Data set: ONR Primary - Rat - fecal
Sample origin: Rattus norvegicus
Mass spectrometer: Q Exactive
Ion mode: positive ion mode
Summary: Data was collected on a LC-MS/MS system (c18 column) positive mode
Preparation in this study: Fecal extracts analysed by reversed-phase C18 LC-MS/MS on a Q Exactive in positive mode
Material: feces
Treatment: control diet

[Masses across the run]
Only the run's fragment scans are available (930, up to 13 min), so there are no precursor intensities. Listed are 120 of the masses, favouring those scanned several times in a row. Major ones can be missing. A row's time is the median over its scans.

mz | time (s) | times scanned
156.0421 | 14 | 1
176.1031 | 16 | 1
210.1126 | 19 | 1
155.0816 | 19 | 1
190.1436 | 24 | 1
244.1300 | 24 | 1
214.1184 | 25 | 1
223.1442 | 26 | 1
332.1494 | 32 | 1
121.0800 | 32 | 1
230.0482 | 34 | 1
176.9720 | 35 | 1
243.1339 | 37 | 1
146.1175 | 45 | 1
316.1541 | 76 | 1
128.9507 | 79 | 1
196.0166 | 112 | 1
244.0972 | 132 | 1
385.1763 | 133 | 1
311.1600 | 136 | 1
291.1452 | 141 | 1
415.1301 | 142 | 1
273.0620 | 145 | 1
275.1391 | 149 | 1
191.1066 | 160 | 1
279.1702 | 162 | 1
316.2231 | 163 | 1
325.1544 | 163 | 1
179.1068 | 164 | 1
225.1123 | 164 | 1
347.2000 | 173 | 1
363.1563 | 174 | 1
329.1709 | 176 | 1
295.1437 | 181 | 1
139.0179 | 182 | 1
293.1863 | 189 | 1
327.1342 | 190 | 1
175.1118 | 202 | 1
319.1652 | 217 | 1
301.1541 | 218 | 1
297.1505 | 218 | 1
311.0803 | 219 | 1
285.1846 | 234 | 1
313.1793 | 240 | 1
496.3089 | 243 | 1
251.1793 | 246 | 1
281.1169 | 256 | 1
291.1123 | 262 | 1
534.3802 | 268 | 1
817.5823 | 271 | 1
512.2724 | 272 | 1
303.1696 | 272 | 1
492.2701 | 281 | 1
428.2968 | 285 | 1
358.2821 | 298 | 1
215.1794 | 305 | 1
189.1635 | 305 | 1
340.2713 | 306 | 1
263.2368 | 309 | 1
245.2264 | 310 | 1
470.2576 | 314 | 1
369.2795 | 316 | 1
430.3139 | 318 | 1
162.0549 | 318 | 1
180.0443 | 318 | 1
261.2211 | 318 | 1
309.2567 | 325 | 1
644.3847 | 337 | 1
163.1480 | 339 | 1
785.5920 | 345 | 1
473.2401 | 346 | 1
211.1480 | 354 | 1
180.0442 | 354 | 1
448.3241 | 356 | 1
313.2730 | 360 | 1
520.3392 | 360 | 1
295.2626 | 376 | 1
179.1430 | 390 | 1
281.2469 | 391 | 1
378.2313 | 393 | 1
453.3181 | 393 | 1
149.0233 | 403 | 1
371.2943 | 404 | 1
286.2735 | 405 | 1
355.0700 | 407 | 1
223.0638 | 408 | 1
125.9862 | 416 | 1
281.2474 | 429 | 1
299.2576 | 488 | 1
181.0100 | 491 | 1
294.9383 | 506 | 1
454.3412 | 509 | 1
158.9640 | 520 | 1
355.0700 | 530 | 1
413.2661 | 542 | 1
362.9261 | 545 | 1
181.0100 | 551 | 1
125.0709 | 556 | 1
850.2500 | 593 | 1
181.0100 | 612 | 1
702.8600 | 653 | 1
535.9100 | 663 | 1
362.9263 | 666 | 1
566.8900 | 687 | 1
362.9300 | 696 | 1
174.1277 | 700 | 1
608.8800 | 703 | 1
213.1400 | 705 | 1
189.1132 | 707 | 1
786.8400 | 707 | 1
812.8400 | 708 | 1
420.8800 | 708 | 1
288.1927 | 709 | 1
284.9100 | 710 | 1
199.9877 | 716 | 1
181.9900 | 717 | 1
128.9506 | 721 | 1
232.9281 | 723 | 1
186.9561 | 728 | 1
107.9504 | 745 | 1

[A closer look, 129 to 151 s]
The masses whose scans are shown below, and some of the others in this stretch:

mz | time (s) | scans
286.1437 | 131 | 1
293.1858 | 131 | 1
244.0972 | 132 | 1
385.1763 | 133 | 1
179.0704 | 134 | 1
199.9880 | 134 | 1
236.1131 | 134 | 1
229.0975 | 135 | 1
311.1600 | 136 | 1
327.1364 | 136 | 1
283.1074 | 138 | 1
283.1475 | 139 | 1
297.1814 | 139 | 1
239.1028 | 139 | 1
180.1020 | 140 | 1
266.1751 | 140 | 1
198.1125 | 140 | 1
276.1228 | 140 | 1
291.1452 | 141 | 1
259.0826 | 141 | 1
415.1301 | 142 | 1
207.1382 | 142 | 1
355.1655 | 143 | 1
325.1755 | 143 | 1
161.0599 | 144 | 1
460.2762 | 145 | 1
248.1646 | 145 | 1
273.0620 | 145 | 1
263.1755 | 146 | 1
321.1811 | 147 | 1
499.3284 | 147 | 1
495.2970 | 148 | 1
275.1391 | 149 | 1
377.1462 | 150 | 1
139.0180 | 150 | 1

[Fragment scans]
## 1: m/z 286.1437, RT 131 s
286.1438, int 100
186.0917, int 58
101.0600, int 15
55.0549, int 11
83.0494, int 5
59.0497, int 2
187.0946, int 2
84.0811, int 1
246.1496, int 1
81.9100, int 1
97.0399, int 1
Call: Ion formula C17H20NO3+; adduct and structure open. Confidence 1.00.
Peaks:
- 55.0549: C4H7+
- 83.0494: C5H7O+
- 101.0600: C5H9O2+
- 186.0917: C12H12NO+
- 286.1438: precursor

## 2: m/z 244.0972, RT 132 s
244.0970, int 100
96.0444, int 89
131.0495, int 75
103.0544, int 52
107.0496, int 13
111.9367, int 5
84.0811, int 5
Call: Ion formula C14H14NO3+; adduct and structure open. Confidence 0.94. Likely class: Phenylpropanoic acids.
Peaks:
- 96.0444: C5H6NO+
- 103.0544: C8H7+
- 107.0496: C7H7O+
- 131.0495: C9H7O+
- 244.0970: precursor

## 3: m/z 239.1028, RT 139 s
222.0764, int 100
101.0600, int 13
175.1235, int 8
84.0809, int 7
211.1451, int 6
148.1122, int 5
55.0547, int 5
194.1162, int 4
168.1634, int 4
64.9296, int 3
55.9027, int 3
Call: Ion formula C11H15N2O4+; adduct and structure open. Confidence 0.97.
Peaks:
- 55.0547: C4H7+
- 84.0809: C5H10N+
- 101.0600: C5H9O2+
- 148.1122: C10H14N+ (CHNO4 lost)
- 222.0764: C11H12NO4+ (NH3 lost)

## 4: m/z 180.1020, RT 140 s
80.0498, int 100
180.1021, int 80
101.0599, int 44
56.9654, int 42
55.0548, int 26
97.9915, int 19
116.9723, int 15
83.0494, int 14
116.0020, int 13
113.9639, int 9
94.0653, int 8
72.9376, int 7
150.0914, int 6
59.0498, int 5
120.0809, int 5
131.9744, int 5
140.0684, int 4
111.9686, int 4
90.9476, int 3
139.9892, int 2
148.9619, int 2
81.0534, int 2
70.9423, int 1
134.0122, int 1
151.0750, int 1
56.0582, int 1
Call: Ion formula C10H14NO2+; adduct and structure open. Confidence 1.00.
Structure candidates for C10H14NO2 [M]+, most likely first:
- carboxybutylpyridinium, O=C(O)CCCC[n+]1ccccc1, p=29%
- not listed, p=71%
Peaks:
- 55.0548: C4H7+
- 59.0498: C3H7O+
- 80.0498: C5H6N+
- 83.0494: C5H7O+ (C5H7NO lost)
- 94.0653: C6H8N+ (C4H6O2 lost)
- 101.0599: C5H9O2+ (C5H5N lost)
- 120.0809: C8H10N+ (C2H4O2 lost)
- 150.0914: C9H12NO+ (CH2O lost)
- 180.1021: precursor

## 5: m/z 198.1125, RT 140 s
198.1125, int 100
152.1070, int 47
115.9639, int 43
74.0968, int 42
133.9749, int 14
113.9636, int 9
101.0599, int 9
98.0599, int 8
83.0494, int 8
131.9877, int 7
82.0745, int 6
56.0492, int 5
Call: Ion formula C10H16NO3+; adduct and structure open. Confidence 0.95.
Structure candidates for C10H15NO3 [M+H]+, most likely first:
- 2-[(3,3-dimethyl-5-oxocyclohexylidene)amino]acetic acid, CC1(C)CC(=O)CC(=NCC(=O)O)C1, p=9%
- 2-[(5,5-dimethyl-3-oxocyclohexen-1-yl)amino]acetic acid, CC1(C)CC(=O)C=C(NCC(=O)O)C1, p=7%
- not listed, p=84%
Peaks:
- 56.0492: C3H6N+
- 74.0968: C4H12N+
- 83.0494: C5H7O+
- 98.0599: C5H8NO+
- 101.0599: C5H9O2+ (C5H7NO lost)
- 152.1070: C9H14NO+ (CH2O2 lost)
- 198.1125: precursor

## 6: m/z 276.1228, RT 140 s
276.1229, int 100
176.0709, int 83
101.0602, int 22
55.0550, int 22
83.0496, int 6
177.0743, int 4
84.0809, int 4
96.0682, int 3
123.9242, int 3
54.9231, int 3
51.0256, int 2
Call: Ion formula C15H18NO4+; adduct and structure open. Confidence 0.99.
Peaks:
- 55.0550: C4H7+
- 83.0496: C5H7O+
- 84.0809: C5H10N+
- 101.0602: C5H9O2+
- 176.0709: C10H10NO2+
- 276.1229: precursor

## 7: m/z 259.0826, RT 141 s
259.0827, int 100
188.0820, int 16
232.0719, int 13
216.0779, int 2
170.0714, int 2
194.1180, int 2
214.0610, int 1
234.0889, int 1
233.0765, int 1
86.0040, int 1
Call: C12H11N4O3+; most likely C12H10N4O3 as [M+H]+. No structure assigned. Confidence 0.98. Likely class: Pteridines and derivatives.
Structure candidates for C12H10N4O3 [M+H]+, most likely first:
- 8-methoxy-7-methyl-1H-benzo[g]pteridine-2,4-dione, COc1cc2nc3[nH]c(=O)[nH]c(=O)c3nc2cc1C, p=10%
- 11-hydroxylumichrome, Cc1cc2nc3[nH]c(=O)[nH]c(=O)c3nc2cc1CO, p=7%
- not listed, p=83%
Peaks:
- 170.0714: C10H8N3+ (C2H3NO3 lost)
- 188.0820: C10H10N3O+ (C2HNO2 lost)
- 214.0610: C11H8N3O2+ (CH3NO lost)
- 216.0779: C11H10N3O2+ (HNCO lost)
- 232.0719: C11H10N3O3+ (HCN lost)
- 259.0827: precursor

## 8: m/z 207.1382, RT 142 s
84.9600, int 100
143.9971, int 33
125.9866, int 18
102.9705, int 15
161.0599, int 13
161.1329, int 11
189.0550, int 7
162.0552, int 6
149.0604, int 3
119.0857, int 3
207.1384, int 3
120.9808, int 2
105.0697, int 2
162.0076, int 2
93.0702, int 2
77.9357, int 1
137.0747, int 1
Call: Ion formula C13H19O2+; adduct and structure open. A better scan would help confirm this. Some main peaks are unassigned, so the spectrum may be mixed.

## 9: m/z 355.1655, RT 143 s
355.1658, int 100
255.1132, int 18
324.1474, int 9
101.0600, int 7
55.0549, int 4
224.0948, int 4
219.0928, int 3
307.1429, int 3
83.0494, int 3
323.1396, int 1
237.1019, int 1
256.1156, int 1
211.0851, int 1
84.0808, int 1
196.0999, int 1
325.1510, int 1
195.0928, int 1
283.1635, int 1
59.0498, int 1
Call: Tentative composition C20H23N2O4+. This ion alone may not settle the call. Confidence 0.54.
Peaks:
- 55.0549: C4H7+
- 83.0494: C5H7O+
- 84.0808: C5H10N+
- 101.0600: C5H9O2+
- 219.0928: C15H11N2+
- 224.0948: C14H12N2O+•
- 237.1019: C15H13N2O+
- 255.1132: C15H15N2O2+
- 323.1396: C19H19N2O3+ (CH4O lost)
- 324.1474: C19H20N2O3+•
- 355.1658: precursor

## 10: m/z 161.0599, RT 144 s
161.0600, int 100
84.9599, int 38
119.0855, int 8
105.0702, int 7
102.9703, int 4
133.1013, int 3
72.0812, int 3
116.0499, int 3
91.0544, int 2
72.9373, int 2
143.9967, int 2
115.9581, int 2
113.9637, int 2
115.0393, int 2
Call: Tentative composition C10H9O2+.

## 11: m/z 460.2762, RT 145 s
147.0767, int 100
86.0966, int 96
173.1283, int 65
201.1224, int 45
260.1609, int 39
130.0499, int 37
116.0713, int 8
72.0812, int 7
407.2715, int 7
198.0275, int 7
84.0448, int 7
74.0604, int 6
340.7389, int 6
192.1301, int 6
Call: C20H38N5O7+; most likely C20H37N5O7 as [M+H]+. No structure assigned. Confidence 0.99.
Peaks:
- 72.0812: C4H10N+
- 74.0604: C3H8NO+
- 84.0448: C4H6NO+
- 86.0966: C5H12N+
- 116.0713: C5H10NO2+
- 130.0499: C5H8NO3+
- 147.0767: C5H11N2O3+
- 173.1283: C8H17N2O2+
- 260.1609: C11H22N3O4+

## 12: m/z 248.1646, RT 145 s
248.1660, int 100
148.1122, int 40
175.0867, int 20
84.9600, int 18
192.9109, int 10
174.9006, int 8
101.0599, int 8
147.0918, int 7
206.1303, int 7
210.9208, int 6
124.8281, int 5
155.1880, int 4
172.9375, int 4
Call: Tentative composition C15H22NO2+.

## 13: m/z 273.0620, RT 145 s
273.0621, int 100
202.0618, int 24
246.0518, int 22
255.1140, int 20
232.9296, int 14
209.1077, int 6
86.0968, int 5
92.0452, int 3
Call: Tentative composition C12H9N4O4+. A better scan would help confirm this.

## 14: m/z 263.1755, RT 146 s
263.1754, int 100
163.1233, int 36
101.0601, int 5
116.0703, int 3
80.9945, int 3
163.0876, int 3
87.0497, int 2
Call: Ion formula C15H23N2O2+; adduct and structure open. Confidence 0.96.
Structure candidates, most likely first:
- CN1CCCC1c1ccc[n+](CCCCC(=O)O)c1 as [M]+ (in silico), p=10%
- 5-hydroxy-1-(4-phenylpiperazin-1-yl)pentan-1-one, O=C(CCCCO)N1CCN(c2ccccc2)CC1 as [M+H]+, p=5%
- O=C(CCCCO)N1CCCCC1c1cccnc1 as [M+H]+ (in silico), p=3%
- not listed, p=82%
Peaks:
- 101.0601: C5H9O2+
- 116.0703: C5H10NO2+
- 163.0876: C9H11N2O+
- 163.1233: C10H15N2+
- 263.1754: precursor

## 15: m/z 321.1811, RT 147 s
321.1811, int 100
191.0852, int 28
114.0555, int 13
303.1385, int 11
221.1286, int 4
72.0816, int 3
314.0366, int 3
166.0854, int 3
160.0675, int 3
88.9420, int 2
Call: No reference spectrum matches. Formula: undetermined. Fragments with one fitting formula: 114.0555 C5H8NO2+, 72.0816 C4H10N+.

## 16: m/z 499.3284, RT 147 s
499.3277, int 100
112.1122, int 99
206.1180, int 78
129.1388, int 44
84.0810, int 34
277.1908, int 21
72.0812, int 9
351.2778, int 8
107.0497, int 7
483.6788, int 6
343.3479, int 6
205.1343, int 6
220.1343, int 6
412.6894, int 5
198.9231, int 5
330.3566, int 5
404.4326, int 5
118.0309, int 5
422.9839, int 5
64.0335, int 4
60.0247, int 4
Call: [M+H]+ of C28H42N4O4; a weak lead is O=C(CCc1ccccc1O)NCCCNCCCCNCCCNC(=O)CCc1ccccc1O or something close to it. Confidence 0.51. Likely class: Phenols.
Structure candidates for C28H42N4O4 [M+H]+, most likely first:
- O=C(CCc1ccccc1O)NCCCNCCCCNCCCNC(=O)CCc1ccccc1O, p=17%
- NCCCNCCCCN(CCCNC(=O)CCc1ccc(O)cc1)C(=O)CCc1ccc(O)cc1 (in silico), p=7%
- O=C(CCc1ccc(O)cc1)NCCCNCCCCNCCCNC(=O)CCc1ccc(O)cc1, p=4%
- not listed, p=72%
Peaks:
- 72.0812: C4H10N+
- 84.0810: C5H10N+
- 107.0497: C7H7O+
- 112.1122: C7H14N+
- 129.1388: C7H17N2+
- 205.1343: C12H17N2O+
- 206.1180: C12H16NO2+
- 220.1343: C13H18NO2+
- 277.1908: C16H25N2O2+
- 499.3277: precursor

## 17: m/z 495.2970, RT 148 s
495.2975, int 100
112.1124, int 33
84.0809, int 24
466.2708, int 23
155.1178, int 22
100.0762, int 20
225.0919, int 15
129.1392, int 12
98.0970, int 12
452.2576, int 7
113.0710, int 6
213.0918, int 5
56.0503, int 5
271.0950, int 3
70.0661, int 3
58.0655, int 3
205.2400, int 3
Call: C28H39N4O4+; most likely C28H38N4O4 as [M+H]+. No structure assigned. Confidence 0.92.
Structure candidates for C28H38N4O4 [M+H]+, most likely first:
- O=C1CC2NCCCNCCCCN(CCCN1)C(=O)CCc1ccc(O)c(c1)Oc1ccc2cc1 (in silico), p=13%
- O=C1CC(c2ccc(O)cc2)NCCCNCCCCN(C(=O)C=Cc2ccc(O)cc2)CCCN1, p=3%
- not listed, p=84%
Peaks:
- 56.0503: C3H6N+
- 58.0655: C3H8N+
- 70.0661: C4H8N+
- 84.0809: C5H10N+
- 98.0970: C6H12N+
- 100.0762: C5H10NO+
- 112.1124: C7H14N+
- 113.0710: C5H9N2O+
- 129.1392: C7H17N2+
- 155.1178: C8H15N2O+
- 213.0918: C14H13O2+
- 225.0919: C15H13O2+
- 271.0950: C14H13N3O3+•
- 466.2708: C27H36N3O4+ (CH3N lost)
- 495.2975: precursor

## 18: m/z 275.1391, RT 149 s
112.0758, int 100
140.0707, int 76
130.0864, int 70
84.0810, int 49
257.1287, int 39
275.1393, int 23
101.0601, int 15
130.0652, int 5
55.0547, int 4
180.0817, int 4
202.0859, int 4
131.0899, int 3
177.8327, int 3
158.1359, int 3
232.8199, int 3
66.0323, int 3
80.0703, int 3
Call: C15H19N2O3+; most likely C15H18N2O3 as [M+H]+. No structure assigned. Confidence 0.96.
Structure candidates for C15H18N2O3 [M+H]+, most likely first:
- O=C(O)CCCCNCC(=O)c1c[nH]c2ccccc12 (in silico), p=10%
- not listed, p=90%
Peaks:
- 55.0547: C4H7+
- 84.0810: C5H10N+
- 101.0601: C5H9O2+
- 112.0758: C6H10NO+
- 130.0652: C9H8N+
- 130.0864: C6H12NO2+
- 140.0707: C7H10NO2+
- 180.0817: C13H10N+
- 257.1287: C15H17N2O2+ (H2O lost)
- 275.1393: precursor

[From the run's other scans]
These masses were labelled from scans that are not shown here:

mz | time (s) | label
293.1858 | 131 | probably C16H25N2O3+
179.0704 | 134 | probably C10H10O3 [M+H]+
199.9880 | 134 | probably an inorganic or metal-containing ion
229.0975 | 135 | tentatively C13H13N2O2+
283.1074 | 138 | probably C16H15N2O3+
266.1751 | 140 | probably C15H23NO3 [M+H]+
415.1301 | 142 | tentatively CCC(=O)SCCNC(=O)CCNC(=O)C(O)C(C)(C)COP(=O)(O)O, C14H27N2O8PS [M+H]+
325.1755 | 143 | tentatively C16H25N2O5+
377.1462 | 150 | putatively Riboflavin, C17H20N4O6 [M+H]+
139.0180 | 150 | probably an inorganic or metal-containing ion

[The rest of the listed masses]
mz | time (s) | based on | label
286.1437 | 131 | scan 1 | C17H20NO3+
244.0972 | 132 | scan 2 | C14H14NO3+
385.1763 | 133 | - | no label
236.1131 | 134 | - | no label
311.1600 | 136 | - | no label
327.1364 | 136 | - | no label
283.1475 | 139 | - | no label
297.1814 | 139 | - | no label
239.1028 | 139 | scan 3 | C11H15N2O4+
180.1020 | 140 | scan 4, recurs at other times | C10H14NO2+ (perhaps background, or a peak's tail)
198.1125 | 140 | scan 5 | C10H16NO3+
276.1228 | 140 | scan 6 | C15H18NO4+
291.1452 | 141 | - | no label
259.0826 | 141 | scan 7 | probably C12H10N4O3 [M+H]+
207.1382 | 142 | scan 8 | probably C13H19O2+ (the spectrum may be mixed)
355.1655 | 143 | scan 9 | tentatively C20H23N2O4+
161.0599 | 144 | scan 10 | tentatively C10H9O2+
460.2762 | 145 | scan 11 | probably C20H37N5O7 [M+H]+
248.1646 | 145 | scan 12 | tentatively C15H22NO2+
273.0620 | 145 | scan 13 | tentatively C12H9N4O4+
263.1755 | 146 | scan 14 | C15H23N2O2+
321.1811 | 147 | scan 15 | no label
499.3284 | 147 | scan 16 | tentatively O=C(CCc1ccccc1O)NCCCNCCCCNCCCNC(=O)CCc1ccccc1O or an isomer, C28H42N4O4 [M+H]+
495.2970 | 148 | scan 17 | probably C28H38N4O4 [M+H]+
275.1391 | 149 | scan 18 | probably C15H18N2O3 [M+H]+